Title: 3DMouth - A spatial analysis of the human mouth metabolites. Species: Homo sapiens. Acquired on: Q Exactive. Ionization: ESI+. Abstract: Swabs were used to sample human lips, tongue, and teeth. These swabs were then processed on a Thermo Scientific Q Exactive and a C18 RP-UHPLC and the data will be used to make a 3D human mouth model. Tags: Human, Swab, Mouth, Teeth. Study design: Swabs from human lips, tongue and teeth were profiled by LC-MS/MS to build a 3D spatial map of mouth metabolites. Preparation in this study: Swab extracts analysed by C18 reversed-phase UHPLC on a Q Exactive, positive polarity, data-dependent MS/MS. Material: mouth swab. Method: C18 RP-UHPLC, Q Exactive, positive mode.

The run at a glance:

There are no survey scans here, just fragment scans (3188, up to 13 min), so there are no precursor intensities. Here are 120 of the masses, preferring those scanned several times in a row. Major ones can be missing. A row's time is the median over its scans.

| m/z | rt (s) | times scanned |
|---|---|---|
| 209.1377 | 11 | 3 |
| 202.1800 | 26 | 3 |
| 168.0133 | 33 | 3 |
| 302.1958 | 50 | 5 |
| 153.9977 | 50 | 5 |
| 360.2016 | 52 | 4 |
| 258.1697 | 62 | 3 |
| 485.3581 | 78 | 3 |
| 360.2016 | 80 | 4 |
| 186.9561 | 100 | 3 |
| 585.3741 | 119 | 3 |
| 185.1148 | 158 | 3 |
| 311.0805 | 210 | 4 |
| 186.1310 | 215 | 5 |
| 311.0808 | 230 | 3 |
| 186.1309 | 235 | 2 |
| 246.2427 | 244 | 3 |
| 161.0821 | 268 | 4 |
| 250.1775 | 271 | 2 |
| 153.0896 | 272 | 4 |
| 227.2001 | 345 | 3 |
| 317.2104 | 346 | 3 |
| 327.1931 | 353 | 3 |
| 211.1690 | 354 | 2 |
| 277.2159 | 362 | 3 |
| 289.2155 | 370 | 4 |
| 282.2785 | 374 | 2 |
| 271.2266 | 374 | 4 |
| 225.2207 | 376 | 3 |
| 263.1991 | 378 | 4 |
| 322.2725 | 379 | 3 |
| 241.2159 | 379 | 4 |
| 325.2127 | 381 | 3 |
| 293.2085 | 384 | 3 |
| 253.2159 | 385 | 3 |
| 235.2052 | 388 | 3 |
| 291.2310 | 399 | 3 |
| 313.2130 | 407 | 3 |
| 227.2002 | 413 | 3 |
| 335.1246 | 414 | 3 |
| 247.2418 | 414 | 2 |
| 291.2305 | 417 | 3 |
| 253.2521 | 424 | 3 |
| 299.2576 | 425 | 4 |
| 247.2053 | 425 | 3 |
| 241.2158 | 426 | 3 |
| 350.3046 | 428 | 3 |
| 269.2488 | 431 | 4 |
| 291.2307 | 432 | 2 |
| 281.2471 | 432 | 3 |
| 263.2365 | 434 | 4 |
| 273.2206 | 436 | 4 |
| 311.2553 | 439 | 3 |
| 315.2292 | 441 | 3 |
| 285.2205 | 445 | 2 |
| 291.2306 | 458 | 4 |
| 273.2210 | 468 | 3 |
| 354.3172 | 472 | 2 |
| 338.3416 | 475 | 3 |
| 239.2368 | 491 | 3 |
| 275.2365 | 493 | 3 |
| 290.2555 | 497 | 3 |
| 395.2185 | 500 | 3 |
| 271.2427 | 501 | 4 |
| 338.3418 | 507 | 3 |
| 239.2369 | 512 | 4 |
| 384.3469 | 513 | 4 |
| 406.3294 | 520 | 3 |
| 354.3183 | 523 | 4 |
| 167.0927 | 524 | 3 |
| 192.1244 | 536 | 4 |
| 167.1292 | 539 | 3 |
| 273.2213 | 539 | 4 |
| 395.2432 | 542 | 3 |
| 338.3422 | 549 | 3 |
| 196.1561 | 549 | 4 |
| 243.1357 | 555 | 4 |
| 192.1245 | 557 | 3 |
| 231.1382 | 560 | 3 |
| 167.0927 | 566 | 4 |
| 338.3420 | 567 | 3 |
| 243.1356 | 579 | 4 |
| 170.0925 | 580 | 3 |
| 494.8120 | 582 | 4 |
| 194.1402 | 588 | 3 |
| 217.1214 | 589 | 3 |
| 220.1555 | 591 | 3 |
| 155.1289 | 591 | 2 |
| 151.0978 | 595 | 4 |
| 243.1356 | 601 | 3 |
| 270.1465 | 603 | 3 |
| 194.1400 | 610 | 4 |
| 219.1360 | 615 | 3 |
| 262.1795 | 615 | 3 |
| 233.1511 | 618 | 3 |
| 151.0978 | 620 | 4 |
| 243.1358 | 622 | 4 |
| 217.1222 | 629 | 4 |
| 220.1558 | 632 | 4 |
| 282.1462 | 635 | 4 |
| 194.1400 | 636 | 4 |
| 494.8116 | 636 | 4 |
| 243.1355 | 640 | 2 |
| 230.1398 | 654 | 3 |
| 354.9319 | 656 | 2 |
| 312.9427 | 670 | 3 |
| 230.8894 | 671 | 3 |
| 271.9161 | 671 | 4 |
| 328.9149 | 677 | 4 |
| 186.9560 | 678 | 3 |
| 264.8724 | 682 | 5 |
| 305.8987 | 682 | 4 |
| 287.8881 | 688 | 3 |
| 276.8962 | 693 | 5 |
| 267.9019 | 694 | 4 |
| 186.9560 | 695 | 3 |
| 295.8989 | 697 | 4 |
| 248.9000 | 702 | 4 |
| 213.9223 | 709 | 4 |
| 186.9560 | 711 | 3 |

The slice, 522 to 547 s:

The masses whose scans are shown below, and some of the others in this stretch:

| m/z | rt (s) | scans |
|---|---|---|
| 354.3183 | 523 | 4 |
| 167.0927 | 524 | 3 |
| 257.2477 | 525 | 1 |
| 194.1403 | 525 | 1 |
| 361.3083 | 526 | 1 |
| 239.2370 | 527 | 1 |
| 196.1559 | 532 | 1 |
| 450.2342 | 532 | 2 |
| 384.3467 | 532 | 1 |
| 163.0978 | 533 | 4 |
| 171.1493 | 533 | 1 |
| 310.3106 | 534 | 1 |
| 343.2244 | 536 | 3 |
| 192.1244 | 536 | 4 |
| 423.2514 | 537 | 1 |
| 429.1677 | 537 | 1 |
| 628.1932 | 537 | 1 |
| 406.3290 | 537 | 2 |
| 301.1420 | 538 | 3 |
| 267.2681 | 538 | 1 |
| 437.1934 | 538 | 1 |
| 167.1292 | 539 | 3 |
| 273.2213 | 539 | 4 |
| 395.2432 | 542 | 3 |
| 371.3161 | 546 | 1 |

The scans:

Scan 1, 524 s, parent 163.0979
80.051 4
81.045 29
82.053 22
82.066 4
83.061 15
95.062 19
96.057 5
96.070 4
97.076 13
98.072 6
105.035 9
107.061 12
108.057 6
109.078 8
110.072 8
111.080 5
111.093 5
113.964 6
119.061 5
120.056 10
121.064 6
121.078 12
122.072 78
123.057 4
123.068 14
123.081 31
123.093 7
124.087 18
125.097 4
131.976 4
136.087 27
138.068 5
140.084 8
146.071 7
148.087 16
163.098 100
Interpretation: Composition C8H11N4+; not identified further.
Peak assignments:
80.051 C5H6N+
81.045 C4H5N2+
82.066 C5H8N+
83.061 C4H7N2+
95.062 C5H7N2+
97.076 C5H9N2+
98.072 C4H8N3+
107.061 C6H7N2+
110.072 C5H8N3+
119.061 C7H7N2+
120.056 C6H6N3+
122.072 C6H8N3+
123.068 C5H7N4+
123.093 C7H11N2+
124.087 C6H10N3+
136.087 C7H10N3+
146.071 C8H8N3+
163.098 C8H11N4+ (precursor)

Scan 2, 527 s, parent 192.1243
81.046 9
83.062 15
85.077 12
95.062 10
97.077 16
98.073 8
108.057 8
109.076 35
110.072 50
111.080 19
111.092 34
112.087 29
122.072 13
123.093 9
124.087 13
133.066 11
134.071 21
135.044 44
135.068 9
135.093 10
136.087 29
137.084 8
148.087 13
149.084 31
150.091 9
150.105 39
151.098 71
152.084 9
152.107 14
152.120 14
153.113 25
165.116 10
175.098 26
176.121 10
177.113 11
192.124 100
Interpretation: Composition C9H14N5+; not identified further.
Peak assignments:
85.077 C4H9N2+
97.077 C5H9N2+
98.073 C4H8N3+
108.057 C5H6N3+
109.076 C6H9N2+
110.072 C5H8N3+
111.092 C6H11N2+
112.087 C5H10N3+
122.072 C6H8N3+
123.093 C7H11N2+
124.087 C6H10N3+
134.071 C7H8N3+
136.087 C7H10N3+
148.087 C8H10N3+
150.091 C7H10N4+•
151.098 C7H11N4+
152.107 C7H12N4+•
153.113 C7H13N4+
175.098 C9H11N4+
192.124 C9H14N5+ (precursor)

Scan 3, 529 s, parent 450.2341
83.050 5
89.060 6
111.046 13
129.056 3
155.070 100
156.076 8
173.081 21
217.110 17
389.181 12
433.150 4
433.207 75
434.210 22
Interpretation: [M+NH4]+ of C20H32O10, probably 1,4,7,14,17,20-hexaoxacyclohexacosane-8,13,21,26-tetrone, O=C1CCCCC(=O)OCCOCCOC(=O)CCCCC(=O)OCCOCCO1. Likely class: Carboxylic acids and derivatives.
Peak assignments:
83.050 C5H7O+
89.060 C4H9O2+
155.070 C8H11O3+
173.081 C8H13O4+
217.110 C13H15NO2+•
389.181 C18H29O9+
433.207 C20H33O10+
Ranked candidates for C20H32O10 [M+NH4]+:
1,4,7,14,17,20-hexaoxacyclohexacosane-8,13,21,26-tetrone, O=C1CCCCC(=O)OCCOCCOC(=O)CCCCC(=O)OCCOCCO1, p=74%
not listed, p=26%

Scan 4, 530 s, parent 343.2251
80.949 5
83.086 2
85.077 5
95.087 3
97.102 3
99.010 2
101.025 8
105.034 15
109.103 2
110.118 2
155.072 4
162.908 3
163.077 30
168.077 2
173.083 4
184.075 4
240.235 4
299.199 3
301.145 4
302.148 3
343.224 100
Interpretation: Best ion formula, uncertain: C20H32NaO3+.

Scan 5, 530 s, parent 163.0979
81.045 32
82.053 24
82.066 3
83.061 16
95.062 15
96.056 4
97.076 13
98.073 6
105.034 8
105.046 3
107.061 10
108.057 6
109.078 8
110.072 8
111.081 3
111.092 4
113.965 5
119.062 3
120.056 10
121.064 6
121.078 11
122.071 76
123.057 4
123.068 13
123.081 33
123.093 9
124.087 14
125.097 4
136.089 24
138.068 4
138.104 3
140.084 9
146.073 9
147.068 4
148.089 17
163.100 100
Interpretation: Composition C8H11N4+; not identified further.
Peak assignments:
81.045 C4H5N2+
82.066 C5H8N+
83.061 C4H7N2+
95.062 C5H7N2+
96.056 C4H6N3+
97.076 C5H9N2+
105.046 C6H5N2+
107.061 C6H7N2+
110.072 C5H8N3+
119.062 C7H7N2+
120.056 C6H6N3+
122.071 C6H8N3+
123.068 C5H7N4+
123.081 C6H9N3+•
123.093 C7H11N2+
124.087 C6H10N3+
163.100 C8H11N4+ (precursor)

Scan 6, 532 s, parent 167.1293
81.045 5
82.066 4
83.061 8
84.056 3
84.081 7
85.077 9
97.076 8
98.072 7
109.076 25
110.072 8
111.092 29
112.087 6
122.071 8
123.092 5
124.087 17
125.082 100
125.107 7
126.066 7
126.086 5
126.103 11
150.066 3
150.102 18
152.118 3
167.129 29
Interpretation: Ion C8H15N4+, likely [M+H]+ of C8H14N4; structure open.
Peak assignments:
81.045 C4H5N2+
83.061 C4H7N2+
84.081 C5H10N+
85.077 C4H9N2+
97.076 C5H9N2+
98.072 C4H8N3+
109.076 C6H9N2+
110.072 C5H8N3+
111.092 C6H11N2+
112.087 C5H10N3+
122.071 C6H8N3+
123.092 C7H11N2+
124.087 C6H10N3+
125.082 C5H9N4+
125.107 C7H13N2+
126.103 C6H12N3+
150.102 C8H12N3+
167.129 C8H15N4+ (precursor)

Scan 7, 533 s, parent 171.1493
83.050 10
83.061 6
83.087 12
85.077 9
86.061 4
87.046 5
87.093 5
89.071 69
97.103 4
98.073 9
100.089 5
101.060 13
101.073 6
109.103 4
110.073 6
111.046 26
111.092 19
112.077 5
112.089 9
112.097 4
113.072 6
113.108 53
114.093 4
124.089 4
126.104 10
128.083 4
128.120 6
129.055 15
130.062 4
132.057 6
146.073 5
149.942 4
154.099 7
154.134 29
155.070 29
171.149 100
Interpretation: Ion C9H19N2O+, likely [M+H]+ of C9H18N2O; structure open.
Peak assignments:
83.050 C5H7O+
83.061 C4H7N2+
83.087 C6H11+
85.077 C4H9N2+
86.061 C4H8NO+
87.093 C4H11N2+
89.071 C3H9N2O+
97.103 C7H13+
111.092 C6H11N2+
112.077 C6H10NO+
113.072 C5H9N2O+
113.108 C6H13N2+
171.149 C9H19N2O+ (precursor)

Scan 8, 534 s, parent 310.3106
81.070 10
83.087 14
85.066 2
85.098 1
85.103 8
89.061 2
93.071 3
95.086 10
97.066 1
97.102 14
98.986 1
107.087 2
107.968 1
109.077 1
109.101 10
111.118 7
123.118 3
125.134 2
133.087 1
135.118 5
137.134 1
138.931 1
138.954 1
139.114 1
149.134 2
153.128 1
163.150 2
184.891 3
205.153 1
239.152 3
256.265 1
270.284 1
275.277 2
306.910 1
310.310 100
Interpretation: Composition C20H40NO+; not identified further.
Peak assignments:
81.070 C6H9+
83.087 C6H11+
85.066 C5H9O+
85.103 C6H13+
93.071 C7H9+
95.086 C7H11+
97.066 C6H9O+
97.102 C7H13+
107.087 C8H11+
109.101 C8H13+
111.118 C8H15+
123.118 C9H15+
125.134 C9H17+
137.134 C10H17+
149.134 C11H17+
153.128 C10H17O+
256.265 C16H34NO+
310.310 C20H40NO+ (precursor)

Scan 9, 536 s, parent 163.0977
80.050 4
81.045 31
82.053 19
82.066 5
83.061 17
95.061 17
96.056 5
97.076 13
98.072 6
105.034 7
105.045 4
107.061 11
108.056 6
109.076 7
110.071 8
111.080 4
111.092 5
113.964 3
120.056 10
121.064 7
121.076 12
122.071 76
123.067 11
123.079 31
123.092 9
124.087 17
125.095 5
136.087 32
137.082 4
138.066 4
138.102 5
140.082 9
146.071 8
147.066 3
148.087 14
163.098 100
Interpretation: Composition C8H11N4+; not identified further.
Peak assignments:
80.050 C5H6N+
81.045 C4H5N2+
82.066 C5H8N+
83.061 C4H7N2+
95.061 C5H7N2+
96.056 C4H6N3+
97.076 C5H9N2+
98.072 C4H8N3+
105.045 C6H5N2+
107.061 C6H7N2+
108.056 C5H6N3+
109.076 C6H9N2+
110.071 C5H8N3+
120.056 C6H6N3+
121.076 C7H9N2+
122.071 C6H8N3+
123.067 C5H7N4+
123.079 C6H9N3+•
123.092 C7H11N2+
124.087 C6H10N3+
136.087 C7H10N3+
137.082 C6H9N4+
146.071 C8H8N3+
147.066 C7H7N4+
163.098 C8H11N4+ (precursor)

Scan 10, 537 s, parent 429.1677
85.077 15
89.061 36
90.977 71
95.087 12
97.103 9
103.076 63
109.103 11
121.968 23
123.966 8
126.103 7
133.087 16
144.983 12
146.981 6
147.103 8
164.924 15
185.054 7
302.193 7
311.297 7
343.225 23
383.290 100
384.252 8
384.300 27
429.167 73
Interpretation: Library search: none. Formula: undetermined. Small ions: 147.103 C7H15O3+, 133.087 C6H13O3+, 109.103 C8H13+, 97.103 C7H13+, 95.087 C7H11+, 85.077 C4H9N2+. Commonly read as 133.087 (polyethylene glycol unit), though other structures fit.

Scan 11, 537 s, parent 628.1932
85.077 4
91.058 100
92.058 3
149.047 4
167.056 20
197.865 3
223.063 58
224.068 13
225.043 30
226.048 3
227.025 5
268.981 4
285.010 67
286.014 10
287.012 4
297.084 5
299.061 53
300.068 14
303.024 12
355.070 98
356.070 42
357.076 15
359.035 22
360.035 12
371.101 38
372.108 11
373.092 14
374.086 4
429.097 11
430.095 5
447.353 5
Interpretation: Reads as siloxane background ion.

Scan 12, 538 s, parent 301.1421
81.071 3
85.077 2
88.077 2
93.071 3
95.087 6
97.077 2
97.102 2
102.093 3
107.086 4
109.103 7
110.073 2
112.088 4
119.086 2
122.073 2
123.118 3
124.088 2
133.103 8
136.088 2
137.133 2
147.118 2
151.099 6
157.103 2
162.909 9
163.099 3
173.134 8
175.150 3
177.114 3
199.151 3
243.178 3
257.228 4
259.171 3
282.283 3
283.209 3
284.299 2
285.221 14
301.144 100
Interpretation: Best ion formula, uncertain: C16H22NaO4+. A better scan would help confirm this.

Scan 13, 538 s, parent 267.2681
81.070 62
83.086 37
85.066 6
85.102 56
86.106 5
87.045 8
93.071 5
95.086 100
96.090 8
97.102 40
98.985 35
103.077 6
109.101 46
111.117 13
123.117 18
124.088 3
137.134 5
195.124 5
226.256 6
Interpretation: Composition C18H35O+; not identified further. Likely class: Fatty Acyls.
Peak assignments:
81.070 C6H9+
83.086 C6H11+
85.066 C5H9O+
85.102 C6H13+
93.071 C7H9+
95.086 C7H11+
97.102 C7H13+
109.101 C8H13+
111.117 C8H15+
123.117 C9H15+
137.134 C10H17+
Ranked candidates for C18H36O2 [M+H-H2O]+:
stearic acid, CCCCCCCCCCCCCCCCCC(=O)O, p=10%
not listed, p=90%

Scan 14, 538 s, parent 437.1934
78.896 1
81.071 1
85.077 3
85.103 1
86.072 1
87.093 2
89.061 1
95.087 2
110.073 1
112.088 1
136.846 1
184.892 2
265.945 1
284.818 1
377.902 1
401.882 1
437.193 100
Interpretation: Best ion formula, uncertain: C24H30NaO6+.

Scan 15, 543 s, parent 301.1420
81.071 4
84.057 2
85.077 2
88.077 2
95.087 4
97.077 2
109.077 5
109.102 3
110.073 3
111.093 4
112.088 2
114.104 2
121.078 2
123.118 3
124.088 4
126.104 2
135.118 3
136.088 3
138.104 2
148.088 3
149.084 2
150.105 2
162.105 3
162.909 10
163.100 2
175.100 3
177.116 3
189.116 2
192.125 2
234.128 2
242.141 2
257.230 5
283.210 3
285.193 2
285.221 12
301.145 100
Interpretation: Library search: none. Formula: undetermined. Small ions: 135.118 C10H15+, 111.093 C6H11N2+, 109.102 C8H13+, 109.077 C6H9N2+, 97.077 C5H9N2+, 95.087 C7H11+, 88.077 C4H10NO+, 85.077 C4H9N2+, 81.071 C6H9+.

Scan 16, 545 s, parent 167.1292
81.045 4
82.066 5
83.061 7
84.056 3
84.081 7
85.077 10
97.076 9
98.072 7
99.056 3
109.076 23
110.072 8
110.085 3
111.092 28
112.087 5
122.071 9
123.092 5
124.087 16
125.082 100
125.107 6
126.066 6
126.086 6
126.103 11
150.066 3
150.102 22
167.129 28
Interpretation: Ion C8H15N4+, likely [M+H]+ of C8H14N4; structure open.
Peak assignments:
81.045 C4H5N2+
82.066 C5H8N+
83.061 C4H7N2+
84.081 C5H10N+
85.077 C4H9N2+
97.076 C5H9N2+
98.072 C4H8N3+
109.076 C6H9N2+
110.072 C5H8N3+
111.092 C6H11N2+
112.087 C5H10N3+
122.071 C6H8N3+
123.092 C7H11N2+
124.087 C6H10N3+
125.082 C5H9N4+
125.107 C7H13N2+
126.103 C6H12N3+
150.102 C8H12N3+
167.129 C8H15N4+ (precursor)

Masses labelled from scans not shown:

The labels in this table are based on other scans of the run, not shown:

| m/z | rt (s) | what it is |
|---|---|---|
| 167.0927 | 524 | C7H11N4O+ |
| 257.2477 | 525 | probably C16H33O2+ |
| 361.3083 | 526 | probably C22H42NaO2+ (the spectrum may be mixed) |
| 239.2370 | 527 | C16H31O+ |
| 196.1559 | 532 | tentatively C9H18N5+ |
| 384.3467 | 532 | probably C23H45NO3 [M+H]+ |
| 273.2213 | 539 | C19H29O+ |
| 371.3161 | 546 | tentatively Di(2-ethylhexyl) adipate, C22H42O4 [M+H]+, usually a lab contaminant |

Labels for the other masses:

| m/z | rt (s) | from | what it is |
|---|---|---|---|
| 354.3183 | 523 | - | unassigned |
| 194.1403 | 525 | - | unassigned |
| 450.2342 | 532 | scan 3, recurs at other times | likely 1,4,7,14,17,20-hexaoxacyclohexacosane-8,13,21,26-tetrone, C20H32O10 [M+NH4]+, usually a lab contaminant (perhaps background, or a peak's tail) |
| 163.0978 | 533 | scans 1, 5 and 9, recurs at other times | C8H11N4+ (perhaps background, or a peak's tail) |
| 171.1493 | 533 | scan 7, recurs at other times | probably C9H18N2O [M+H]+ (perhaps background, or a peak's tail) |
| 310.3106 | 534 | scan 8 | C20H40NO+ |
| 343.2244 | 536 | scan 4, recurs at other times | tentatively C20H32NaO3+ (perhaps background, or a peak's tail) |
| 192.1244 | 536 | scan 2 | C9H14N5+ |
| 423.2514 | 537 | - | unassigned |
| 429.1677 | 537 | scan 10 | unassigned |
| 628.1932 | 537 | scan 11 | probably a siloxane background ion |
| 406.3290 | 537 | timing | probably [M+Na]+ of the molecule that gives 384.3467 (C23H45NO3) |
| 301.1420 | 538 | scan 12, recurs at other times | tentatively C16H22NaO4+ (perhaps background, or a peak's tail) |
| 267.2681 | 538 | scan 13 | C18H35O+ |
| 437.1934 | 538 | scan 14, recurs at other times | tentatively C24H30NaO6+ (perhaps background, or a peak's tail) |
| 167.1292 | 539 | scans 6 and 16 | probably C8H14N4 [M+H]+ |
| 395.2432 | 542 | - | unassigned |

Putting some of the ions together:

- At 532 s, 2 masses probably come from one molecule, C23H45NO3: 384.3467 [M+H]+ and 406.3290 [M+Na]+.